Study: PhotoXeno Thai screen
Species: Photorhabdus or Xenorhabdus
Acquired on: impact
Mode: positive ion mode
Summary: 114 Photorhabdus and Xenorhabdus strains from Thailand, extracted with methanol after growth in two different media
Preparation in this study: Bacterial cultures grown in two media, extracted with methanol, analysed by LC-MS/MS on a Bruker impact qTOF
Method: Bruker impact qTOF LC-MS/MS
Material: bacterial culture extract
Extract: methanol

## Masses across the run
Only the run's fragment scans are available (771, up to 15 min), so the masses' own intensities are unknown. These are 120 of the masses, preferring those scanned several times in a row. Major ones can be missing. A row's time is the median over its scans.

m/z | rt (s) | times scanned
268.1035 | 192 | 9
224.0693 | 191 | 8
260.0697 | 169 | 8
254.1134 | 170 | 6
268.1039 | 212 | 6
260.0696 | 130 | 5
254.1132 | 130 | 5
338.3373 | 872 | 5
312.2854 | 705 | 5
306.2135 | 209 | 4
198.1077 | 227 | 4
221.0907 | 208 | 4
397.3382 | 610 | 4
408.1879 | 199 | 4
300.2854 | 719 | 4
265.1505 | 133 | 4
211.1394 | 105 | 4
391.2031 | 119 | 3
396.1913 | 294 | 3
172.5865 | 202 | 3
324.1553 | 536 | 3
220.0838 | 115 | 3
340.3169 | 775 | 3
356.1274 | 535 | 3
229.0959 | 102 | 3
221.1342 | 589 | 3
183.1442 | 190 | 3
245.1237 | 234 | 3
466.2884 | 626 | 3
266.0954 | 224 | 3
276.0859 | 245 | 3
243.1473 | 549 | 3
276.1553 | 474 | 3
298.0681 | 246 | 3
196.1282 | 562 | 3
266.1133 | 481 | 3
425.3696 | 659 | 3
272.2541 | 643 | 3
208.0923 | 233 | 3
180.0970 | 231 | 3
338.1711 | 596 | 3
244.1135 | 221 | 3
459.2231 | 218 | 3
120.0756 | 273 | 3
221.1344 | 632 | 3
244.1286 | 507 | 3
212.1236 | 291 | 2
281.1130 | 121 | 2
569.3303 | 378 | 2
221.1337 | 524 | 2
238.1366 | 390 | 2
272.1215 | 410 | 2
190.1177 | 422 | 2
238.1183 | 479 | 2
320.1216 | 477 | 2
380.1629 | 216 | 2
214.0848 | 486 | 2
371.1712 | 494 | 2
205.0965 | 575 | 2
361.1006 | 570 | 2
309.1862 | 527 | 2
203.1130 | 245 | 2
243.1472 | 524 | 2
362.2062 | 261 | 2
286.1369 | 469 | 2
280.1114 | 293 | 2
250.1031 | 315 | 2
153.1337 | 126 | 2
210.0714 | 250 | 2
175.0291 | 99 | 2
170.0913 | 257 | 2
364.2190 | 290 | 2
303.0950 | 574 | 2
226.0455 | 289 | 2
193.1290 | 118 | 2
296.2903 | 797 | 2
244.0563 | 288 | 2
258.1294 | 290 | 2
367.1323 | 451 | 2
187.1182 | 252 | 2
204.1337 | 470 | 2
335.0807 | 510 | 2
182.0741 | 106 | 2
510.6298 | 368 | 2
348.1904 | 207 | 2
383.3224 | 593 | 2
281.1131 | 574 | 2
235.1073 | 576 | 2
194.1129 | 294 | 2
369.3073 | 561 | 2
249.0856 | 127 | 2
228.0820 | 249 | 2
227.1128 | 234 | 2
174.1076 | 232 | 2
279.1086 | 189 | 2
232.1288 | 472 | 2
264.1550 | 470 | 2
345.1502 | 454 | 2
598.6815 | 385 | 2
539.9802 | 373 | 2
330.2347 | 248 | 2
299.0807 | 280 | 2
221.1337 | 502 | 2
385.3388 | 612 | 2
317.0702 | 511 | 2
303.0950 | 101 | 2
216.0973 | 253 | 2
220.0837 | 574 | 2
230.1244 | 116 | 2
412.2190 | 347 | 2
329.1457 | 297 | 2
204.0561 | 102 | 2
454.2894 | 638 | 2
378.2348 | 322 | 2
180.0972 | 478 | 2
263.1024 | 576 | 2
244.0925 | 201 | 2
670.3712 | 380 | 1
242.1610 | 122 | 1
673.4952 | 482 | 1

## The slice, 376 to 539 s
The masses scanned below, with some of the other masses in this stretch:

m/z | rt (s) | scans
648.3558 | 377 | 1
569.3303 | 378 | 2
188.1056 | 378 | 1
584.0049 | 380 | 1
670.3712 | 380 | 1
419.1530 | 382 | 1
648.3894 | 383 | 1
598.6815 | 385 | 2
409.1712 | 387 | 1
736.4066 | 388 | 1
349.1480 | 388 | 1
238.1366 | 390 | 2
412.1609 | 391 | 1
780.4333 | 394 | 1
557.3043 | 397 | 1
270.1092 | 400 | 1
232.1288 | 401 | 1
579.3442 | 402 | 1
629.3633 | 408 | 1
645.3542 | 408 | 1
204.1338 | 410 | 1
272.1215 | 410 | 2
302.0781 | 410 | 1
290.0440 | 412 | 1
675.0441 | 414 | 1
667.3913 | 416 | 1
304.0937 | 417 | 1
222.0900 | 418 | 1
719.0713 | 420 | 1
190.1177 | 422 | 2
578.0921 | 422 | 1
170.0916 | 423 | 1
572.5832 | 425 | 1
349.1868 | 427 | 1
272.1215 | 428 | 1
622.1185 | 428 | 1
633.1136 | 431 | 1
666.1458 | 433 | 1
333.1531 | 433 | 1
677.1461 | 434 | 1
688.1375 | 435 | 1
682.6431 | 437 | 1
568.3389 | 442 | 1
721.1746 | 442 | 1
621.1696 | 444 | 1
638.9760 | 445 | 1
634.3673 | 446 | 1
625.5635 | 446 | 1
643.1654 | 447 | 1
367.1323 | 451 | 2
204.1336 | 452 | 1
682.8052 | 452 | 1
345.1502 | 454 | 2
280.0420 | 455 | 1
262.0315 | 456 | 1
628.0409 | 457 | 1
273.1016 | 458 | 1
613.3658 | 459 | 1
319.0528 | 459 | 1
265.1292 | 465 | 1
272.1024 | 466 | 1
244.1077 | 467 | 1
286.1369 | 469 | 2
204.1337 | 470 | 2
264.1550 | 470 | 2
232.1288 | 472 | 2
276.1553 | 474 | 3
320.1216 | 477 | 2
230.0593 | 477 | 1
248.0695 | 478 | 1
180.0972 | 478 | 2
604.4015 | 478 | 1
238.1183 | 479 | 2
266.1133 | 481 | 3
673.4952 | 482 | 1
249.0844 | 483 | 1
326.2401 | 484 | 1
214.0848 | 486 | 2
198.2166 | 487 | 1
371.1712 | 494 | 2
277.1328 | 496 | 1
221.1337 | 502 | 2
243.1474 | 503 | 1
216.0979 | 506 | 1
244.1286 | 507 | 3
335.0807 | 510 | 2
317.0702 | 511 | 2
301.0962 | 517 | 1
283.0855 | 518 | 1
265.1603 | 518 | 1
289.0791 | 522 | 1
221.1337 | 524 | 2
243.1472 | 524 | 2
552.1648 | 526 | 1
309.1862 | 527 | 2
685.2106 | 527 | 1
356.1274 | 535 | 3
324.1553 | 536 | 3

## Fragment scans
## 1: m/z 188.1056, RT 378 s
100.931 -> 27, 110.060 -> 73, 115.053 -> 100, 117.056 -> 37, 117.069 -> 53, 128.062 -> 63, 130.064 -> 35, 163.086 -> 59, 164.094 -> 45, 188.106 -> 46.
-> Composition C12H14NO+; not identified further.
Peak formulas, by exact mass: 110.060 C6H8NO+ (C6H6 lost) | 115.053 C9H7+ (C3H7NO lost) | 117.069 C9H9+ (C3H5NO lost) | 130.064 C9H8N+ (C3H6O lost) | 188.106 C12H14NO+ (precursor)

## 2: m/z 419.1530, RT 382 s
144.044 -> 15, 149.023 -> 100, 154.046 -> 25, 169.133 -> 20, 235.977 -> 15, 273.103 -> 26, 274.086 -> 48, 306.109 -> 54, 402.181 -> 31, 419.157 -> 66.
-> Formula candidates: C19H23N4O7+, score 0.10. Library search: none.

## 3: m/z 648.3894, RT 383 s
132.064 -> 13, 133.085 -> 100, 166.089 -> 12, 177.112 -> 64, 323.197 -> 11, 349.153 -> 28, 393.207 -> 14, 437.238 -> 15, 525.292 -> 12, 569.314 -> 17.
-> Ion formula probably C32H58NO12+.
Peak formulas, by exact mass: 132.064 C5H10NO3+ | 133.085 C6H13O3+ | 177.112 C8H17O4+ | 323.197 C22H27O2+ | 349.153 C26H21O+ | 393.207 C18H33O9+ | 437.238 C20H37O10+ | 525.292 C24H45O12+ (C8H13N lost)

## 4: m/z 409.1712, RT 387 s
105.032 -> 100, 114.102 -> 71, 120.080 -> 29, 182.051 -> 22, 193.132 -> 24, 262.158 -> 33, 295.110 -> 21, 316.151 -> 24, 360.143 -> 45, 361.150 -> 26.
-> Formula: undetermined. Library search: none.

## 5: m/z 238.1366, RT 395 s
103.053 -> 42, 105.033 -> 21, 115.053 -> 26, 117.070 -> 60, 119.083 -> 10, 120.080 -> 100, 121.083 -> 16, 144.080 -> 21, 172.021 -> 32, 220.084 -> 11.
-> Formula candidates: C12H20N3S+, score 0.11. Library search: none.

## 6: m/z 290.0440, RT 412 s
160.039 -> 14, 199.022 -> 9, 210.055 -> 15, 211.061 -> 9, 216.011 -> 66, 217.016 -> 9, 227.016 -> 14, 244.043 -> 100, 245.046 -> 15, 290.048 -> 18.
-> C14H12NO4S+; most likely C14H11NO4S as [M+H]+. No structure assigned.
Possible structures for C14H11NO4S [M+H]+ (probability): O=C1C2=C(SCCC(C(=O)O)N2)C(=O)c2ccccc21 (in silico) (20%) | other (80%)
Peak formulas, by exact mass: 160.039 C9H6NO2+ (C5H6O2S lost) | 199.022 C12H7OS+ (C2H5NO3 lost) | 216.011 C11H6NO2S+ (C3H6O2 lost) | 227.016 C13H7O2S+ (CH5NO2 lost) | 244.043 C13H10NO2S+ (CH2O2 lost) | 290.048 C14H12NO4S+ (precursor)

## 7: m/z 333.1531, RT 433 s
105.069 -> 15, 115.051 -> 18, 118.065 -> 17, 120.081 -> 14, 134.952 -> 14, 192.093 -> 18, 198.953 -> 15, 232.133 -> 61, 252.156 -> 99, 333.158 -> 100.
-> Formula candidates: C16H21N4O4+, score 0.19. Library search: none.

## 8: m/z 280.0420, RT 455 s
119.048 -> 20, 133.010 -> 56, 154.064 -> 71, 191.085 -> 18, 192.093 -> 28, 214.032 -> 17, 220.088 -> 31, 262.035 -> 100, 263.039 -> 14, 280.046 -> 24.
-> Formula candidates: C13H14NO2S2+, score 0.08. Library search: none.

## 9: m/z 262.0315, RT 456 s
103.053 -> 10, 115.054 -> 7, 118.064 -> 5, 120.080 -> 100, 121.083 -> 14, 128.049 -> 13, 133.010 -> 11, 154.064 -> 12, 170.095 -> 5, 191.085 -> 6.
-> Formula candidates: C13H12NOS2+, score 0.18. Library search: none.

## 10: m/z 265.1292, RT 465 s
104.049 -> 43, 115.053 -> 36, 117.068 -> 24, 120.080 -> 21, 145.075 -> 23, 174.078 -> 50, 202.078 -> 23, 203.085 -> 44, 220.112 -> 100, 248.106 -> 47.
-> C17H17N2O+; most likely C17H16N2O as [M+H]+. No structure assigned.
Peak formulas, by exact mass: 104.049 C7H6N+ (C10H11NO lost) | 115.053 C9H7+ (C8H10N2O lost) | 117.068 C9H9+ (C8H8N2O lost) | 145.075 C9H9N2+ (C8H8O lost) | 203.085 C16H11+ (CH6N2O lost) | 220.112 C16H14N+ (CH3NO lost) | 248.106 C17H14NO+ (NH3 lost)

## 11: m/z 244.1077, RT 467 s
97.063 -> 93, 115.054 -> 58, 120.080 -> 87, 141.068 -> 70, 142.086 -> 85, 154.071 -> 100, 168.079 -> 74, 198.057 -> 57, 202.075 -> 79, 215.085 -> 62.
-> Formula candidates: C13H14N3O2+, score 0.19. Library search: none.

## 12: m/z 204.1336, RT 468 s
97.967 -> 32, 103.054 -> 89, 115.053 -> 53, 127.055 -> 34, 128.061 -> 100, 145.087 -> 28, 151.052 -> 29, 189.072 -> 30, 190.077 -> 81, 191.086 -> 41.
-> Formula: undetermined. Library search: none.

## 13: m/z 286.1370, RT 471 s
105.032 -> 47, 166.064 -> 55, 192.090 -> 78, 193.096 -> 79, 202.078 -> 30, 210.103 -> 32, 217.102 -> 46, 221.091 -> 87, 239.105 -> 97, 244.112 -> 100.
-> Ion formula probably C15H21NNaO3+. Another ion of the same compound would help confirm this.
Peak formulas, by exact mass: 166.064 C12H8N+ | 239.105 C14H16NaO2+ (CH5NO lost)

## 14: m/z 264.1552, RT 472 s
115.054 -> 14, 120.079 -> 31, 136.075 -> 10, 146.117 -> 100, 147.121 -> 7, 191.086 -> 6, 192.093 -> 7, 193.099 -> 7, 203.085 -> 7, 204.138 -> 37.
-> C15H22NO3+; most likely C15H21NO3 as [M+H]+. No structure assigned. A better scan would help confirm this.
Peak formulas, by exact mass: 115.054 C9H7+ (C6H15NO3 lost) | 136.075 C8H10NO+ (C7H12O2 lost) | 146.117 C7H16NO2+ (C8H6O lost) | 193.099 C15H13+ | 204.138 C13H18NO+ (C2H4O2 lost)

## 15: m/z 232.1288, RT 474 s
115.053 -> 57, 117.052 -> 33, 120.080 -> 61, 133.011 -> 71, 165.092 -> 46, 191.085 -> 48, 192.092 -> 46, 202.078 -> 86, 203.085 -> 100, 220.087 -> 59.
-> Low-mass fragments fit 117.052 C5H9O3+. Formula: undetermined. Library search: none.

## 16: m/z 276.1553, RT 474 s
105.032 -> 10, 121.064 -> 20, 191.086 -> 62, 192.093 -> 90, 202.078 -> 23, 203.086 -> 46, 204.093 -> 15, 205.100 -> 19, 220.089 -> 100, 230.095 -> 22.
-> Ion formula probably C16H22NO3+. A better scan would help confirm this.
Peak formulas, by exact mass: 105.032 C7H5O+ (C9H17NO2 lost) | 121.064 C8H9O+ (C8H13NO2 lost) | 191.086 C15H11+ | 205.100 C16H13+

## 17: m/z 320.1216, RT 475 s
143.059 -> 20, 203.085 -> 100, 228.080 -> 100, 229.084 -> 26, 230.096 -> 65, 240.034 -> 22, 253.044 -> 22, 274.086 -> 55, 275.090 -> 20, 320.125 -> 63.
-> Reads as metal adduct ion.

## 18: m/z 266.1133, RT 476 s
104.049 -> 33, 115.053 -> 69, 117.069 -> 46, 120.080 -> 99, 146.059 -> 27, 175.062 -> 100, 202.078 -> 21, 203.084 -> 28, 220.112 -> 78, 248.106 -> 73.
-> C17H16NO2+; most likely C17H15NO2 as [M+H]+. No structure assigned.
Peak formulas, by exact mass: 104.049 C7H6N+ (C10H10O2 lost) | 115.053 C9H7+ (C8H9NO2 lost) | 117.069 C9H9+ (C8H7NO2 lost) | 146.059 C9H8NO+ (C8H8O lost) | 203.084 C16H11+ (CH5NO2 lost) | 220.112 C16H14N+ (CH2O2 lost) | 248.106 C17H14NO+ (H2O lost)

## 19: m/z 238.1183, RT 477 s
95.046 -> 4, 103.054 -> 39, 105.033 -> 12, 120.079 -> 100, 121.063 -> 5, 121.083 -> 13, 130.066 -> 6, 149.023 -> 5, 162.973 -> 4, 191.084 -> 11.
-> Formula candidates: C16H16NO+, score 0.26; C11H16N3O3+, score 0.14. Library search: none.

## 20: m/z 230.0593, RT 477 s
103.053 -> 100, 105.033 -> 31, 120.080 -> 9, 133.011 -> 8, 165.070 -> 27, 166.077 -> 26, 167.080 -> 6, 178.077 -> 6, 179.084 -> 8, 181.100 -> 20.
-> Formula candidates: C13H12NOS+, score 0.51. Top candidate: [M+H]+ of C13H11NOS. Under C13H12NOS+: peaks explained: 165.070 C13H9+, 133.011 C8H5S+, 105.033 C7H5O+, 103.053 C8H7+. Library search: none.

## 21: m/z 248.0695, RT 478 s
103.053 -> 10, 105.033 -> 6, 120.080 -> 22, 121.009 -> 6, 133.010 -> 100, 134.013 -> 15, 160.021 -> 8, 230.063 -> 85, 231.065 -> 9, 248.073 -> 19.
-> Formula candidates: C13H14NO2S+, score 0.33. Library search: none.

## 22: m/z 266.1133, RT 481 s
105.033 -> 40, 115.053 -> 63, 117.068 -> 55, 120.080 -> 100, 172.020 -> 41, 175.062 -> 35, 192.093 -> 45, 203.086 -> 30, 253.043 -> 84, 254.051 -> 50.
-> C17H16NO2+; most likely C17H15NO2 as [M+H]+. No structure assigned. A better scan would help confirm this.
Peak formulas, by exact mass: 105.033 C7H5O+ (C10H11NO lost) | 115.053 C9H7+ (C8H9NO2 lost) | 117.068 C9H9+ (C8H7NO2 lost) | 203.086 C16H11+ (CH5NO2 lost)

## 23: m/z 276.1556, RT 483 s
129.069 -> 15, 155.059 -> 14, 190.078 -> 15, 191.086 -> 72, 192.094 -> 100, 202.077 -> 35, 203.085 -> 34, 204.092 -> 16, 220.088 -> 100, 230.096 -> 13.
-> Ion formula probably C16H22NO3+. A better scan would help confirm this.
Peak formulas, by exact mass: 129.069 C10H9+ (C6H13NO3 lost) | 191.086 C15H11+

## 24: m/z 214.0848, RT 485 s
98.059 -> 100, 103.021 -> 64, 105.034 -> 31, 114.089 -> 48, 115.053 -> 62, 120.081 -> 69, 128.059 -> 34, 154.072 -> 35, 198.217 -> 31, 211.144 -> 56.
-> Formula: undetermined. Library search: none.

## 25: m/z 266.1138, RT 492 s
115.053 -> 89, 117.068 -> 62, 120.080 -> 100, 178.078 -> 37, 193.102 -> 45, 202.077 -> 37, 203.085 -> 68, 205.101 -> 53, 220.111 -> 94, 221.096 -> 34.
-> Neutral losses: CH2O2 to 220.111. Formula candidates: C17H16NO2+, score 0.60. Top candidate: [M+H]+ of C17H15NO2. Under C17H16NO2+: fragment formulas: 221.096 C16H13O+, 220.111 C16H14N+, 205.101 C16H13+, 203.085 C16H11+, 193.102 C15H13+, 117.068 C9H9+, 115.053 C9H7+. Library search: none.

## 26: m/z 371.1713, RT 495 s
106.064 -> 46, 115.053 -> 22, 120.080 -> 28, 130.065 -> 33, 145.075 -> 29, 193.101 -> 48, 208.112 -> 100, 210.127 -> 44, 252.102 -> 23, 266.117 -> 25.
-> Formula candidates: C24H23N2O2+, score 0.13. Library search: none.

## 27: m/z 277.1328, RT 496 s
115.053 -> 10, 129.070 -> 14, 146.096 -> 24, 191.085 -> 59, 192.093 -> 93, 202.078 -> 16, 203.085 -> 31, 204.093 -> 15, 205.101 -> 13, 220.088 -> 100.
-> Probably not a sample metabolite as such: calcium adduct ion, CaC11H25O5+.

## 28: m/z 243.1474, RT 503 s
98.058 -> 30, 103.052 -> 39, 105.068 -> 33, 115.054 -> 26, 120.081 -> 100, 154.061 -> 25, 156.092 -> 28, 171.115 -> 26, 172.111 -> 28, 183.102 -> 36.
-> Formula candidates: C15H19N2O+, score 0.67. Top candidate: [M+H]+ of C15H18N2O. Under C15H19N2O+: assigned ions: 172.111 C12H14N+, 171.115 C13H15+, 115.054 C9H7+, 105.068 C8H9+, 103.052 C8H7+, 98.058 C5H8NO+. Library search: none.

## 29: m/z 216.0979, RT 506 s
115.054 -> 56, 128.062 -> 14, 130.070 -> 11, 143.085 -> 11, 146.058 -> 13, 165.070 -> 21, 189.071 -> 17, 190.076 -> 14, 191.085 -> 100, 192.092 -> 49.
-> Ion formula probably C13H14NO2+. The call may need more than this one scan. Some main peaks are unassigned, so the spectrum may be mixed.

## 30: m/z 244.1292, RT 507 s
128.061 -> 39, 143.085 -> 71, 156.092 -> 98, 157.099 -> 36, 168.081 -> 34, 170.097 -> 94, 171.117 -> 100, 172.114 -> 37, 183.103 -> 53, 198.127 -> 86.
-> C15H18NO2+; most likely C15H17NO2 as [M+H]+. No structure assigned.
Peak formulas, by exact mass: 143.085 C11H11+ (C4H7NO2 lost) | 157.099 C12H13+ (C3H5NO2 lost) | 168.081 C12H10N+ (C3H8O2 lost) | 170.097 C12H12N+ (C3H6O2 lost) | 171.117 C13H15+ (C2H3NO2 lost) | 198.127 C14H16N+ (CH2O2 lost)

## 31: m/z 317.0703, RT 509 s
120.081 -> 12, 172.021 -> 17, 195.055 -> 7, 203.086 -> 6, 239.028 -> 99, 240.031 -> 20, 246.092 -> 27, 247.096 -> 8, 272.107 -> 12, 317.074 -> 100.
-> Ion formula probably C19H13N2OS+. Another ion of the same compound would help confirm this.
Peak formulas, by exact mass: 172.021 C10H6NS+ (C9H7NO lost) | 195.055 C12H7N2O+ (C7H6S lost) | 203.086 C16H11+ (C3H2N2OS lost) | 239.028 C13H7N2OS+ (C6H6 lost) | 246.092 C17H12NO+ (C2HNS lost) | 317.074 C19H13N2OS+ (precursor)

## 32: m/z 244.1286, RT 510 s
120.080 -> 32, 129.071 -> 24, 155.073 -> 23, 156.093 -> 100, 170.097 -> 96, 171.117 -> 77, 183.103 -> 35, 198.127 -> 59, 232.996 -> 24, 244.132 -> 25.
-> Ion formula probably C15H18NO2+.
Peak formulas, by exact mass: 129.071 C10H9+ (C5H9NO2 lost) | 170.097 C12H12N+ (C3H6O2 lost) | 171.117 C13H15+ (C2H3NO2 lost) | 198.127 C14H16N+ (CH2O2 lost) | 244.132 C15H18NO2+ (precursor)

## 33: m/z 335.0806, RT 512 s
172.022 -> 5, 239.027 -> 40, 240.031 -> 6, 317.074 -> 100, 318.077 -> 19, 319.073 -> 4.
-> C19H15N2O2S+; most likely C19H14N2O2S as [M+H]+. No structure assigned.
Peak formulas, by exact mass: 172.022 C10H6NS+ (C9H9NO2 lost) | 239.027 C13H7N2OS+ (C6H8O lost) | 317.074 C19H13N2OS+ (H2O lost)

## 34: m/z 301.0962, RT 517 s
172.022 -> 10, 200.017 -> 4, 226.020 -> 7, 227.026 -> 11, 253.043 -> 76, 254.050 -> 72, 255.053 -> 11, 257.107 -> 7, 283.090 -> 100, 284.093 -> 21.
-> C16H17N2O2S+; most likely C16H16N2O2S as [M+H]+. No structure assigned.
Peak formulas, by exact mass: 172.022 C10H6NS+ (C6H11NO2 lost) | 227.026 C12H7N2OS+ (C4H10O lost) | 253.043 C14H9N2OS+ | 257.107 C15H17N2S+ (CO2 lost) | 283.090 C16H15N2OS+ (H2O lost)

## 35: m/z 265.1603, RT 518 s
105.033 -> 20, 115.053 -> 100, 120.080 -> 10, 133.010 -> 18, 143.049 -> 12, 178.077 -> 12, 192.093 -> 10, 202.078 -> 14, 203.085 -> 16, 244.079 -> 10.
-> Formula candidates: C16H25OS+, score 0.28. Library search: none.

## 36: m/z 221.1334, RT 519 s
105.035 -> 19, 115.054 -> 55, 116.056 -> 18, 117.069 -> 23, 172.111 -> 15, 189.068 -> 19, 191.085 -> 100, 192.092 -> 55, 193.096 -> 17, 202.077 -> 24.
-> Formula candidates: C17H17+, score 0.16. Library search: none.

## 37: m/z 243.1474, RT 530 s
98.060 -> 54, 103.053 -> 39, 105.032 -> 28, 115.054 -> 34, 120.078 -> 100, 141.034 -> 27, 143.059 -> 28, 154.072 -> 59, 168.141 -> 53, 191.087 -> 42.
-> Ion formula probably C15H19N2O+. A better scan would help confirm this. Some main peaks are unassigned, so the spectrum may be mixed.

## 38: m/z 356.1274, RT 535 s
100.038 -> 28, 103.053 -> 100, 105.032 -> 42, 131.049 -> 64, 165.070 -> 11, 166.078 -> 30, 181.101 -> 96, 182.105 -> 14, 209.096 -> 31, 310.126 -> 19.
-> Probably not a sample metabolite as such: calcium adduct ion, CaC16H27NO3Cl+.

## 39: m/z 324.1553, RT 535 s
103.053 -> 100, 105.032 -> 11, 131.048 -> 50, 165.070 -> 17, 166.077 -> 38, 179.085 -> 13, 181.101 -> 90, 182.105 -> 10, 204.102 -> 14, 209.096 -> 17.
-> Formula candidates: C20H22NO3+, score 0.43. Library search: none.

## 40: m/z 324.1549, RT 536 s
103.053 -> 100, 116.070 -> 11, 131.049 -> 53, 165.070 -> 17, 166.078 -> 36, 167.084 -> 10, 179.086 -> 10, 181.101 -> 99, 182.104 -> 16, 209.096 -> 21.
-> Low-mass fragments fit 116.070 C5H10NO2+. Formula candidates: C20H22NO3+, score 0.21. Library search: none.

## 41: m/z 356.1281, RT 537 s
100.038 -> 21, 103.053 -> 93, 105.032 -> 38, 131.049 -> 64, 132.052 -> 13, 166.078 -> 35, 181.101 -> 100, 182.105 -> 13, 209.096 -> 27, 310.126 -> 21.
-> Probably not a sample metabolite as such: calcium adduct ion, CaC16H27NO3Cl+.

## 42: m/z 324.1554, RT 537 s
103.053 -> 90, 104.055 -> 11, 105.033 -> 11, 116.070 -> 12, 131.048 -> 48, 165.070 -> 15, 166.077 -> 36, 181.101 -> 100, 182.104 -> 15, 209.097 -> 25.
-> Low-mass fragments fit 116.070 C5H10NO2+. Formula candidates: C20H22NO3+, score 0.42. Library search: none.

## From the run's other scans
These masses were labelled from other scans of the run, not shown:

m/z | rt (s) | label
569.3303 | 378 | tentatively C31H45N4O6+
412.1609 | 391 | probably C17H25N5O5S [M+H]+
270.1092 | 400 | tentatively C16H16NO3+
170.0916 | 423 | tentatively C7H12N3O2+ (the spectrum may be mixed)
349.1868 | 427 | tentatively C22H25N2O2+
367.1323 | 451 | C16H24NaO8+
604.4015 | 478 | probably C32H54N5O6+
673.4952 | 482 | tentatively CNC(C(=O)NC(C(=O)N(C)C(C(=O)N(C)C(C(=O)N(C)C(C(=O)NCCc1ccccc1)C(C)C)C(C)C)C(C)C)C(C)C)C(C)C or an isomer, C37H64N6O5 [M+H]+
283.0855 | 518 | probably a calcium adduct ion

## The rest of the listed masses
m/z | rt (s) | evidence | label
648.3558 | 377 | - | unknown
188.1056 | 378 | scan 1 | C12H14NO+
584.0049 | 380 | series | probably a PEG-type polymer or detergent, one of a series 44.026 Da apart in neutral mass
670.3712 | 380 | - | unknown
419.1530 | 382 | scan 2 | unknown
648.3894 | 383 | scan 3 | tentatively C32H58NO12+
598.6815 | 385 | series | probably a PEG-type polymer or detergent, one of a series 44.026 Da apart in neutral mass
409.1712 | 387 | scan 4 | unknown
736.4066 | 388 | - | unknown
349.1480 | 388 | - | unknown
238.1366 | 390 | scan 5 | unknown
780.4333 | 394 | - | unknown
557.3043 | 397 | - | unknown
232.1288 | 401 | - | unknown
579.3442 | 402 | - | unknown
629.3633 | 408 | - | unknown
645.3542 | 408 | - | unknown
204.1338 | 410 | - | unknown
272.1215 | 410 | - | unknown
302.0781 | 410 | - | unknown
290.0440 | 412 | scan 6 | probably C14H11NO4S [M+H]+
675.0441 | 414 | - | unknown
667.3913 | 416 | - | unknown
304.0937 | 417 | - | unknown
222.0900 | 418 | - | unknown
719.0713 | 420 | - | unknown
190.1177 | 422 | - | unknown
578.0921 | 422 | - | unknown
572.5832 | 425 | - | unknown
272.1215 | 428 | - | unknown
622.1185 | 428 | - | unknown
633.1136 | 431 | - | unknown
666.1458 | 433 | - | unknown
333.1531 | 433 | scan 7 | unknown
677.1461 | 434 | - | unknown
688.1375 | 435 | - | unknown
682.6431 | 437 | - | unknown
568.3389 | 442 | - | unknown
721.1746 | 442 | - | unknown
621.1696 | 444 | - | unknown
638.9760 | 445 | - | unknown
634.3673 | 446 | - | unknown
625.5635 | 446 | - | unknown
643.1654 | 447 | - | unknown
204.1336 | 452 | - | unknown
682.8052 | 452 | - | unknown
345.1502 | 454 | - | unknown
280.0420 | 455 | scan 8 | unknown
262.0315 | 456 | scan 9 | unknown
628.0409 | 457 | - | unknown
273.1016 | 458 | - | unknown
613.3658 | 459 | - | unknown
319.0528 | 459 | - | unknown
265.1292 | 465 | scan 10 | probably C17H16N2O [M+H]+
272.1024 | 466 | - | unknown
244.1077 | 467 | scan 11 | unknown
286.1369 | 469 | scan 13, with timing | probably [M+Na]+ of the molecule that gives 264.1550 (C15H21NO3)
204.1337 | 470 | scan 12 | unknown
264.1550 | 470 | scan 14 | probably C15H21NO3 [M+H]+
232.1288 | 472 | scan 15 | unknown
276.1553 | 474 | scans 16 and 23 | tentatively C16H22NO3+
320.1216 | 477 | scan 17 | probably a metal adduct ion
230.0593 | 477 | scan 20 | unknown
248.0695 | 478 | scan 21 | unknown
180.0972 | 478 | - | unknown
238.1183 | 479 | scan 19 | unknown
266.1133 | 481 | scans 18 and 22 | probably C17H15NO2 [M+H]+
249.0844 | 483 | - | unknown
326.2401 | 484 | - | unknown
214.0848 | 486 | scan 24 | unknown
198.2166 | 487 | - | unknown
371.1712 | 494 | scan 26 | unknown
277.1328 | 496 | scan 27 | probably a calcium adduct ion
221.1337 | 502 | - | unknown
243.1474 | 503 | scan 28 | unknown
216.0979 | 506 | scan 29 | tentatively C13H14NO2+ (the spectrum may be mixed)
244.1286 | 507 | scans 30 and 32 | probably C15H17NO2 [M+H]+
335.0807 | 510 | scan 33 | probably C19H14N2O2S [M+H]+
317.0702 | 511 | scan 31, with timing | probably [M+H-H2O]+ of the molecule that gives 335.0807 (C19H14N2O2S)
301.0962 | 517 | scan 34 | probably C16H16N2O2S [M+H]+
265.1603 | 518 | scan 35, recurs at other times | unknown (perhaps background, or a peak's tail)
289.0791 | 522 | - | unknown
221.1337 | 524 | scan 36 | unknown
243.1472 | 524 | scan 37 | tentatively C15H19N2O+ (the spectrum may be mixed)
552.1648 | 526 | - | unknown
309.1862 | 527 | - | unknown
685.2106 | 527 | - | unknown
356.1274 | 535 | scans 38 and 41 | probably a calcium adduct ion
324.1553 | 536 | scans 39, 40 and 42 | unknown

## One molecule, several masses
- At 470 s, 2 masses probably come from one molecule, C15H21NO3: 264.1550 [M+H]+ and 286.1369 [M+Na]+.
- At 510 s, 2 masses probably come from one molecule, C19H14N2O2S: 335.0807 [M+H]+ and 317.0702 [M+H-H2O]+.